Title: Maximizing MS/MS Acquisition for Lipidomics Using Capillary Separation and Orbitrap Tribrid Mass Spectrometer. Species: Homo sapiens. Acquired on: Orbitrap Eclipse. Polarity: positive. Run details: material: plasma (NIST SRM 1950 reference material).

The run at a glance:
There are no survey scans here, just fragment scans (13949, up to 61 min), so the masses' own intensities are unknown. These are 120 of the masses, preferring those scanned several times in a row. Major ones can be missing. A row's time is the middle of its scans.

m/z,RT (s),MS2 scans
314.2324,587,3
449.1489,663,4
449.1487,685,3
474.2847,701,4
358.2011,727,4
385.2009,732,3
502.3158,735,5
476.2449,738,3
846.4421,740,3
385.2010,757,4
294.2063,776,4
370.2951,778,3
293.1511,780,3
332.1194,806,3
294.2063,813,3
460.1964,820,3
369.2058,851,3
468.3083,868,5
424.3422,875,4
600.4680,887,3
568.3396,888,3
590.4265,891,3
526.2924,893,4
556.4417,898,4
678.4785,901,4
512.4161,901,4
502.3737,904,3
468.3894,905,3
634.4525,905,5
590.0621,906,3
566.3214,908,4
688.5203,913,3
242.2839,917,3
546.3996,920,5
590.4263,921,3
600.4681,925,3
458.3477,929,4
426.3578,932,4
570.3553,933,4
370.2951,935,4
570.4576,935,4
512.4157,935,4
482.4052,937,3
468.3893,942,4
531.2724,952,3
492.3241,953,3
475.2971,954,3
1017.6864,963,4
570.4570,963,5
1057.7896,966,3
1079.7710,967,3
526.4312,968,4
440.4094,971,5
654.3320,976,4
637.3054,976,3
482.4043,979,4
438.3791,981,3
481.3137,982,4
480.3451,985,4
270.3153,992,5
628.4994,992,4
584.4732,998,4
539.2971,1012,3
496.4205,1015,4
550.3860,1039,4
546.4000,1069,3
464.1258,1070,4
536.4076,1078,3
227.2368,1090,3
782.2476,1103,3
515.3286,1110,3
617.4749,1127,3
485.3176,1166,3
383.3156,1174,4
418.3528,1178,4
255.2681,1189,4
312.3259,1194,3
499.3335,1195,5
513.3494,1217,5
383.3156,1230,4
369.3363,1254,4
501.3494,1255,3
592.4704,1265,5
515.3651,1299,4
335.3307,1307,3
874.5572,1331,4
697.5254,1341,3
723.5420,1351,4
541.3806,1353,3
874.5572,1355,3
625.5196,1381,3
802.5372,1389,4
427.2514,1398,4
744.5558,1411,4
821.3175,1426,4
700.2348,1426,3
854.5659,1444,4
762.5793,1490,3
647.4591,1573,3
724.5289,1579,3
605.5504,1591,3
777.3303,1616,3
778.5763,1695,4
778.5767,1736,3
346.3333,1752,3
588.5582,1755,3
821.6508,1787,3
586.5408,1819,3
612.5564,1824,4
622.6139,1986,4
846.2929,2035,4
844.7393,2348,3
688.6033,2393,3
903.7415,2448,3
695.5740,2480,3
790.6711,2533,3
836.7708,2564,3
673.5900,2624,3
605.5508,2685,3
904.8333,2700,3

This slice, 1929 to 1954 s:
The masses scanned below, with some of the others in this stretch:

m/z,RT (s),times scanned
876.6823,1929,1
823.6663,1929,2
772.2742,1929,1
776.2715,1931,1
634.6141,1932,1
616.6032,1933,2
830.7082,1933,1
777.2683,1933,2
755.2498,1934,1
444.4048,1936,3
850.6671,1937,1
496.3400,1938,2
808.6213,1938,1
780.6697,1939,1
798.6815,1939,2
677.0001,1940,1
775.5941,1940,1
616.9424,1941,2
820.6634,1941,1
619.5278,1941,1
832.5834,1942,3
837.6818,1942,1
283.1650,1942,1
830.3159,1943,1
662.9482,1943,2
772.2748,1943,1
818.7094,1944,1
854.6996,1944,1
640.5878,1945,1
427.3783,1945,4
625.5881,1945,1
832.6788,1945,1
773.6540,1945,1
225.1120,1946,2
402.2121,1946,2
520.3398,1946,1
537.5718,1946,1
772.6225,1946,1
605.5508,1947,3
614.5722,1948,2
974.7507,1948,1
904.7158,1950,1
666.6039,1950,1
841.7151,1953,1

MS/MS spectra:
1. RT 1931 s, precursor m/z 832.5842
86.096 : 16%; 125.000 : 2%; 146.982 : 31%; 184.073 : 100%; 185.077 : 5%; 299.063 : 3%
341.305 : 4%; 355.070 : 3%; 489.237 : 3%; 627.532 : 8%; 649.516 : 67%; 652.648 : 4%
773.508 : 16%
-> Tentative composition C46H84NNaO8P+. (p = 0.61).
Peaks:
  86.096: C5H12N+
  146.982: C2H5NaO4P+
  341.305: C21H41O3+
  773.508: C43H75NaO8P+ loss of C3H9N

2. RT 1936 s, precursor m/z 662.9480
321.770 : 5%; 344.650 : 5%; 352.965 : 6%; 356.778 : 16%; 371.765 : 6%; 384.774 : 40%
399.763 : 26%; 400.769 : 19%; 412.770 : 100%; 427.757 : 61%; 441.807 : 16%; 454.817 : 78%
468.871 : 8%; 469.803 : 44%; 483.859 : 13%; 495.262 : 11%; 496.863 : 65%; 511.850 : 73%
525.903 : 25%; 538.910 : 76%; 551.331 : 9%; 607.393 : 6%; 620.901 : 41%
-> Likely inorganic or metal-containing ion. (p = 0.80)

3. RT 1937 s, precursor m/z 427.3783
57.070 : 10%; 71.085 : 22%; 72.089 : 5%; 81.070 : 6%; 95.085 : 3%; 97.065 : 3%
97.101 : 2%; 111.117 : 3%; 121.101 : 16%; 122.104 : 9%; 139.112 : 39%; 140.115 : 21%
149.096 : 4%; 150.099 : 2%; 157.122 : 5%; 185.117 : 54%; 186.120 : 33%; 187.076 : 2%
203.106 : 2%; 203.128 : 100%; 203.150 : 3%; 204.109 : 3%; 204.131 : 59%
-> C26H51O4+; most likely C26H50O4 as [M+H]+. No structure assigned. (p = 0.99). Class: Fatty Acyls.
Ranked candidates for C26H50O4 [M+H]+:
  bis (2ethylhexyl) sebacate, CCCCC(CC)COC(=O)CCCCCCCCC(=O)OCC(CC)CCCC, p=0.10
  Dioctyl sebacate, CCCCCCCCOC(=O)CCCCCCCCC(=O)OCCCCCCCC, p=0.10
  bis(6-methylheptyl) decanedioate, CC(C)CCCCCOC(=O)CCCCCCCCC(=O)OCCCCCC(C)C, p=0.03
  none of these, p=0.77
Peaks:
  57.070: C4H9+
  71.085: C5H11+
  81.070: C6H9+
  121.101: C9H13+
  139.112: C9H15O+
  157.122: C9H17O2+
  185.117: C10H17O3+
  203.128: C10H19O4+

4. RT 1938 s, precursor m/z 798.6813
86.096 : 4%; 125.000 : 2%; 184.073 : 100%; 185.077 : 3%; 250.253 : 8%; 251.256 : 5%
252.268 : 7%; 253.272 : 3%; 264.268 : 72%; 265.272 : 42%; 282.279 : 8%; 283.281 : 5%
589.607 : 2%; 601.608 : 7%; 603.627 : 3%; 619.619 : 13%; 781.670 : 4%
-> HexCer 18:1;O2/23:0, C47H91NO8, [M+H]+; hexosylceramide by its class-specific fragments.
Peaks:
  250.253: C17H32N+
  252.268: C17H34N+
  264.268: C18H34N+
  282.279: C18H36NO+

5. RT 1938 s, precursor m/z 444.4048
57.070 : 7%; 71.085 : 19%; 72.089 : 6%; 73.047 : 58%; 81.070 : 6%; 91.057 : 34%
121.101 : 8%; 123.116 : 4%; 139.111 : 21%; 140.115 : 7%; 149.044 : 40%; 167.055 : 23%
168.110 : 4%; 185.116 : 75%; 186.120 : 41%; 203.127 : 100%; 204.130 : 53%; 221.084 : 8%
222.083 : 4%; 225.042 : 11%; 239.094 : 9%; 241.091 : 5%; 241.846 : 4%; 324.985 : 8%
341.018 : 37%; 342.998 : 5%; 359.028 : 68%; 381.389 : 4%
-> C26H54NO4+; most likely C26H50O4 as [M+NH4]+. No structure assigned. Much of the strong signal is not assigned to this ion.

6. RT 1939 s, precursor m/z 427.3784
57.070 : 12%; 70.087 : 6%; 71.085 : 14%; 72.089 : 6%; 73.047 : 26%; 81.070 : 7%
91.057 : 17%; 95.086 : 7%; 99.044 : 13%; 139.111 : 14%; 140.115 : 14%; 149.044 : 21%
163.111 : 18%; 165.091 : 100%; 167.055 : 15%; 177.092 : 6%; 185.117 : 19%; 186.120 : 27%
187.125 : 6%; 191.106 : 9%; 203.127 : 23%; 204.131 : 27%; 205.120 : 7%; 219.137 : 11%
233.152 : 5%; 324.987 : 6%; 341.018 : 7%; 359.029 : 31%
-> C26H51O4+; most likely C26H50O4 as [M+H]+. No structure assigned. (p = 0.97).
Ranked candidates for C26H50O4 [M+H]+:
  Dioctyl sebacate, CCCCCCCCOC(=O)CCCCCCCCC(=O)OCCCCCCCC, p=0.25
  bis (2ethylhexyl) sebacate, CCCCC(CC)COC(=O)CCCCCCCCC(=O)OCC(CC)CCCC, p=0.22
  bis(6-methylheptyl) decanedioate, CC(C)CCCCCOC(=O)CCCCCCCCC(=O)OCCCCCC(C)C, p=0.04
  none of these, p=0.49
Peaks:
  57.070: C4H9+
  71.085: C5H11+
  81.070: C6H9+
  95.086: C7H11+
  99.044: C5H7O2+
  139.111: C9H15O+
  163.111: C11H15O+
  165.091: C10H13O2+
  185.117: C10H17O3+
  203.127: C10H19O4+

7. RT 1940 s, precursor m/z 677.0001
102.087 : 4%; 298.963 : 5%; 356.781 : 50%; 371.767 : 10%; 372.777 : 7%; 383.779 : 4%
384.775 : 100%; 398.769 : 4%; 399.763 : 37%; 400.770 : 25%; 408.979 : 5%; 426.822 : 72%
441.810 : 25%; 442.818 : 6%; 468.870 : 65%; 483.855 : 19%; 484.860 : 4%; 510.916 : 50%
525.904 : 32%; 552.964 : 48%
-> Likely inorganic or metal-containing ion. (p = 0.80)

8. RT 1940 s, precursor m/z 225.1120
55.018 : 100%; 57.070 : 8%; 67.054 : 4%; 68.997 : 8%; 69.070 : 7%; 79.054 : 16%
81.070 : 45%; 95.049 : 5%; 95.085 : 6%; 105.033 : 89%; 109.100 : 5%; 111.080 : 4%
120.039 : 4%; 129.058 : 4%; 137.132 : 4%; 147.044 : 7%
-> The ion is C12H17O4+. (p = 0.99).
Peaks:
  55.018: C3H3O+ loss of C9H14O3
  57.070: C4H9+ loss of C8H8O4
  67.054: C5H7+ loss of C7H10O4
  68.997: C3HO2+ loss of C9H16O2
  69.070: C5H9+ loss of C7H8O4
  79.054: C6H7+ loss of C6H10O4
  81.070: C6H9+ loss of C6H8O4
  95.049: C6H7O+ loss of C6H10O3
  95.085: C7H11+ loss of C5H6O4
  105.033: C7H5O+ loss of C5H12O3
  109.100: C8H13+ loss of C4H4O4
  111.080: C7H11O+ loss of C5H6O3
  137.132: C10H17+ loss of C2O4
  147.044: C9H7O2+

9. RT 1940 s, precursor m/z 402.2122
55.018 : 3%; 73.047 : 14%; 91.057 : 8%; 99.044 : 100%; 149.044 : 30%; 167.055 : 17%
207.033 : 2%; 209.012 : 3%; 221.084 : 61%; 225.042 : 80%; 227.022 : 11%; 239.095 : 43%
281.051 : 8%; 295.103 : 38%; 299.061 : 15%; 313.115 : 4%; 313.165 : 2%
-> Likely siloxane background ion. (p = 0.95)

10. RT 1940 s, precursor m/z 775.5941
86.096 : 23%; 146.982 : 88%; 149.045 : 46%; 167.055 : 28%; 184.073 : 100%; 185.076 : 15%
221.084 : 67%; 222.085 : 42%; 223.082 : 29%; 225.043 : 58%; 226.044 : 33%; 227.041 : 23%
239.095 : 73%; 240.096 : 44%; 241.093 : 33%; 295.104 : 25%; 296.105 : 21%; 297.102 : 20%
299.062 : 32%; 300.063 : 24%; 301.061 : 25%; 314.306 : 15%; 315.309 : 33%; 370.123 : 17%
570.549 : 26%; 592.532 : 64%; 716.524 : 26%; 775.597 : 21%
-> Small ions: 86.096 C5H12N+. Formula: undetermined. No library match.

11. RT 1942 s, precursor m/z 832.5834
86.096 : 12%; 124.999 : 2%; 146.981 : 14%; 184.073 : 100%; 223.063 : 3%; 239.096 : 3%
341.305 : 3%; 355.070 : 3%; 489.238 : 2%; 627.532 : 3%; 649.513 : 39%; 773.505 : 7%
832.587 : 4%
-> Tentative composition C46H84NNaO8P+. (p = 0.61).
Peaks:
  86.096: C5H12N+
  146.981: C2H5NaO4P+
  773.505: C43H75NaO8P+ loss of C3H9N
  832.587: precursor

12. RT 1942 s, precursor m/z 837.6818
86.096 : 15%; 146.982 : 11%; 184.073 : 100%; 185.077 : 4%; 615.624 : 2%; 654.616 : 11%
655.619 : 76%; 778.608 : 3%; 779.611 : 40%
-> Tentative composition C47H95N2NaO6P+. (p = 0.74).
Peaks:
  86.096: C5H12N+
  146.982: C2H5NaO4P+

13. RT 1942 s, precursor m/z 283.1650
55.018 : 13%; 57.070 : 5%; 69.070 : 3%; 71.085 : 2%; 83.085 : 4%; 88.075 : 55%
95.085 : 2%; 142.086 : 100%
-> Tentative composition C14H23N2O4+. (p = 0.74).
Peaks:
  55.018: C3H3O+
  57.070: C4H9+
  88.075: C4H10NO+ loss of C10H13NO3
  142.086: C7H12NO2+ loss of C7H11NO2

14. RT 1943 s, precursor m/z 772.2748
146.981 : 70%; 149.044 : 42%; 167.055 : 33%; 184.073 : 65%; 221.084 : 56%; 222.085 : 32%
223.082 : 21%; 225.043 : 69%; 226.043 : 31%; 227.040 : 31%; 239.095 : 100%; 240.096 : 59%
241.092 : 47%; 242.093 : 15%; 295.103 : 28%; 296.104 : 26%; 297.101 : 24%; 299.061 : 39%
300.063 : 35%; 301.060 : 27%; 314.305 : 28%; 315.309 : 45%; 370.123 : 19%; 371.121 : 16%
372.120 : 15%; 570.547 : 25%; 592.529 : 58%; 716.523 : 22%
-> Small ions: 149.044 C5H9O5+. Formula: undetermined. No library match.

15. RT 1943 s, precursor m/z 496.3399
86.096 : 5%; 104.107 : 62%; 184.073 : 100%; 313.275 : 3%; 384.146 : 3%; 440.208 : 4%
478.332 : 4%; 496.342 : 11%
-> Fragments are those of a lysophosphatidylcholine. Mass fits LPC 16:0, C24H50NO7P, as [M+H]+.
Peaks:
  86.096: C5H12N+
  104.107: C5H14NO+
  184.073: C5H15NO4P+
  496.342: precursor

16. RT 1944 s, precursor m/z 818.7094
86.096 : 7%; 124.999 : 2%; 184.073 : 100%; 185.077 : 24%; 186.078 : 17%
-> Probably SM 41:1;O2, C46H93N2O6P, as [M+NH4]+. This ion alone may not settle the call. (p = 0.77).
Peaks:
  86.096: C5H12N+
  184.073: C5H15NO4P+

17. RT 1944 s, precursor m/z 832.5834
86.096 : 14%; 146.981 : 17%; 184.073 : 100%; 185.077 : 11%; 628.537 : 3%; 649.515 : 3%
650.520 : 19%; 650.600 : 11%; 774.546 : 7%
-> C48H83NO8P+; most likely C48H82NO8P as [M+H]+. No structure assigned. (p = 0.85). Class: Glycerophospholipids.
Peaks:
  86.096: C5H12N+
  184.073: C5H15NO4P+

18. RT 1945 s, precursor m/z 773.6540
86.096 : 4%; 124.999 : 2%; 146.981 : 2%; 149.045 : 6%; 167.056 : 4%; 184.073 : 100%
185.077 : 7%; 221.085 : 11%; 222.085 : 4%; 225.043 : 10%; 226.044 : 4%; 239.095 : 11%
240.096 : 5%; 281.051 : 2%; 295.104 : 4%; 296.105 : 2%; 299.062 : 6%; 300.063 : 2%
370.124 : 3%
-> Probably SM 39:1;O2, C44H89N2O6P, as [M+H]+. (p = 0.89).
Peaks:
  86.096: C5H12N+
  184.073: C5H15NO4P+

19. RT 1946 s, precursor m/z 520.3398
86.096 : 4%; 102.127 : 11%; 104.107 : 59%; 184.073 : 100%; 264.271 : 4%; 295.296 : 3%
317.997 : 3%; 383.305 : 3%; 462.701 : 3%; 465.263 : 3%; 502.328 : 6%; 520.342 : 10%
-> Lipid: LPC 18:2 (C26H50NO7P, [M+H]+).
Peaks:
  102.127: C6H16N+
  104.107: C5H14NO+
  184.073: C5H15NO4P+
  502.328: C26H49NO6P+ loss of H2O
  520.342: precursor

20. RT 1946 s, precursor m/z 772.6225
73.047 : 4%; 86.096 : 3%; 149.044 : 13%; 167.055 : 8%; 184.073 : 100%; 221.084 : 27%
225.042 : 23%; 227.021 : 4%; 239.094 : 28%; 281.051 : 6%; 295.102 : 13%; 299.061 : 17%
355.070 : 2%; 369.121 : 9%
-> Level 3: PC O-36:2 | C44H86NO7P | [M+H]+.
Peaks:
  184.073: C5H15NO4P+

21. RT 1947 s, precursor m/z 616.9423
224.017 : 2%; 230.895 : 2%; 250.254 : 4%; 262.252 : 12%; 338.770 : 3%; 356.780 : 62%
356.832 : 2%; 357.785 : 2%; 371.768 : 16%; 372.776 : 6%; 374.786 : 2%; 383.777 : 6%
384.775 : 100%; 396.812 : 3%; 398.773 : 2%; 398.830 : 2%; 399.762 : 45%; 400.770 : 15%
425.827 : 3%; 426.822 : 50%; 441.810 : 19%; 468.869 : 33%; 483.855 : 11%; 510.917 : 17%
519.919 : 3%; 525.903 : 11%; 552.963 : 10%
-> Likely inorganic or metal-containing ion. (p = 0.80)

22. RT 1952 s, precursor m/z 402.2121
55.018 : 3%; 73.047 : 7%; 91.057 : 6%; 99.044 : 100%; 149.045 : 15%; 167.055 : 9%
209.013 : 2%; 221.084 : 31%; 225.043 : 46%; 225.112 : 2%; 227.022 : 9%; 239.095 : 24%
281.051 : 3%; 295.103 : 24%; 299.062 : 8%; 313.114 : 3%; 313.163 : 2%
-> Likely siloxane background ion. (p = 0.95)

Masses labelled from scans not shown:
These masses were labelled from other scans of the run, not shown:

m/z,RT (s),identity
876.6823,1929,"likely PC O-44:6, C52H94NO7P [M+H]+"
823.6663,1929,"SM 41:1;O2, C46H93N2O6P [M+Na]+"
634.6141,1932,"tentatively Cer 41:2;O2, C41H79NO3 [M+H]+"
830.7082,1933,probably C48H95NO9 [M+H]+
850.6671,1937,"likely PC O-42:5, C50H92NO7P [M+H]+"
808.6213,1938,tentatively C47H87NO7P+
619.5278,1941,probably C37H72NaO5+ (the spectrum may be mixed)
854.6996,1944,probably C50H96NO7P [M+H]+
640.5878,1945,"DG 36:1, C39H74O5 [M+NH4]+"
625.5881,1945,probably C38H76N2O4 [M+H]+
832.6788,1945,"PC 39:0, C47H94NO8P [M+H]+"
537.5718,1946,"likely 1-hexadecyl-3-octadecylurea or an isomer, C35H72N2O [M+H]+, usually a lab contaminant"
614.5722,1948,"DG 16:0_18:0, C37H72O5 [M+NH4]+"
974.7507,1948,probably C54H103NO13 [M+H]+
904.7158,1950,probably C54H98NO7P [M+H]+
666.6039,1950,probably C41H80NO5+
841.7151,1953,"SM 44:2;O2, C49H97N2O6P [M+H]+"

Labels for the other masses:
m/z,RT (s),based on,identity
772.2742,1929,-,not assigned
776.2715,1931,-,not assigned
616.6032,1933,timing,probably [M+H-H2O]+ of the molecule that gives 634.6141 (tentatively Cer 41:2;O2)
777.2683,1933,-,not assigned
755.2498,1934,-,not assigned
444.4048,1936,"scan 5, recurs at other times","probably C26H50O4 [M+NH4]+ (the spectrum may be mixed) (perhaps background, or a peak's tail)"
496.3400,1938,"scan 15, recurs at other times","LPC 16:0, C24H50NO7P [M+H]+ (perhaps background, or a peak's tail)"
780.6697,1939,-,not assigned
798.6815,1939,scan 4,"HexCer 18:1;O2/23:0, C47H91NO8 [M+H]+"
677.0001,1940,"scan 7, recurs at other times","probably an inorganic or metal-containing ion (perhaps background, or a peak's tail)"
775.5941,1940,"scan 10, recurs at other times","not assigned (perhaps background, or a peak's tail)"
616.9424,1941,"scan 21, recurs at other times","probably an inorganic or metal-containing ion (perhaps background, or a peak's tail)"
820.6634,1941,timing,probably [M+Na]+ of the molecule that gives 798.6815 (HexCer 18:1;O2/23:0)
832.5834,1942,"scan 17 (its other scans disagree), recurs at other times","probably C48H82NO8P [M+H]+ (perhaps background, or a peak's tail)"
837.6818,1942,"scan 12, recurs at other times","tentatively C47H95N2NaO6P+ (perhaps background, or a peak's tail)"
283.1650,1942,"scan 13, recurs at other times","tentatively C14H23N2O4+ (perhaps background, or a peak's tail)"
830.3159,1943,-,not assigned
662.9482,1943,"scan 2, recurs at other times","probably an inorganic or metal-containing ion (perhaps background, or a peak's tail)"
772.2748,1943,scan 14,not assigned
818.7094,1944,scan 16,"likely SM 41:1;O2, C46H93N2O6P [M+NH4]+"
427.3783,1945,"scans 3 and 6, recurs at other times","probably C26H50O4 [M+H]+ (perhaps background, or a peak's tail)"
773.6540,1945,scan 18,"likely SM 39:1;O2, C44H89N2O6P [M+H]+"
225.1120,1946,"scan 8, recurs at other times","C12H17O4+ (perhaps background, or a peak's tail)"
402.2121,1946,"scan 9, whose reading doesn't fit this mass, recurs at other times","not assigned (perhaps background, or a peak's tail)"
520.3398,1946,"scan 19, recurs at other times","LPC 18:2, C26H50NO7P [M+H]+ (perhaps background, or a peak's tail)"
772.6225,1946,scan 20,"PC O-36:2, C44H86NO7P [M+H]+"
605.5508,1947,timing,probably [M+H-H2O]+ of the molecule that gives 640.5878 (DG 36:1)

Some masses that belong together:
- At 1932 s, 2 masses probably come from one molecule, tentatively Cer 41:2;O2 (C41H79NO3): 634.6141 [M+H]+ and 616.6032 [M+H-H2O]+.
- At 1939 s, 2 masses probably come from one molecule, HexCer 18:1;O2/23:0 (C47H91NO8): 798.6815 [M+H]+ and 820.6634 [M+Na]+.
- At 1945 s, 2 masses probably come from one molecule, DG 36:1 (C39H74O5): 640.5878 [M+NH4]+ and 605.5508 [M+H-H2O]+.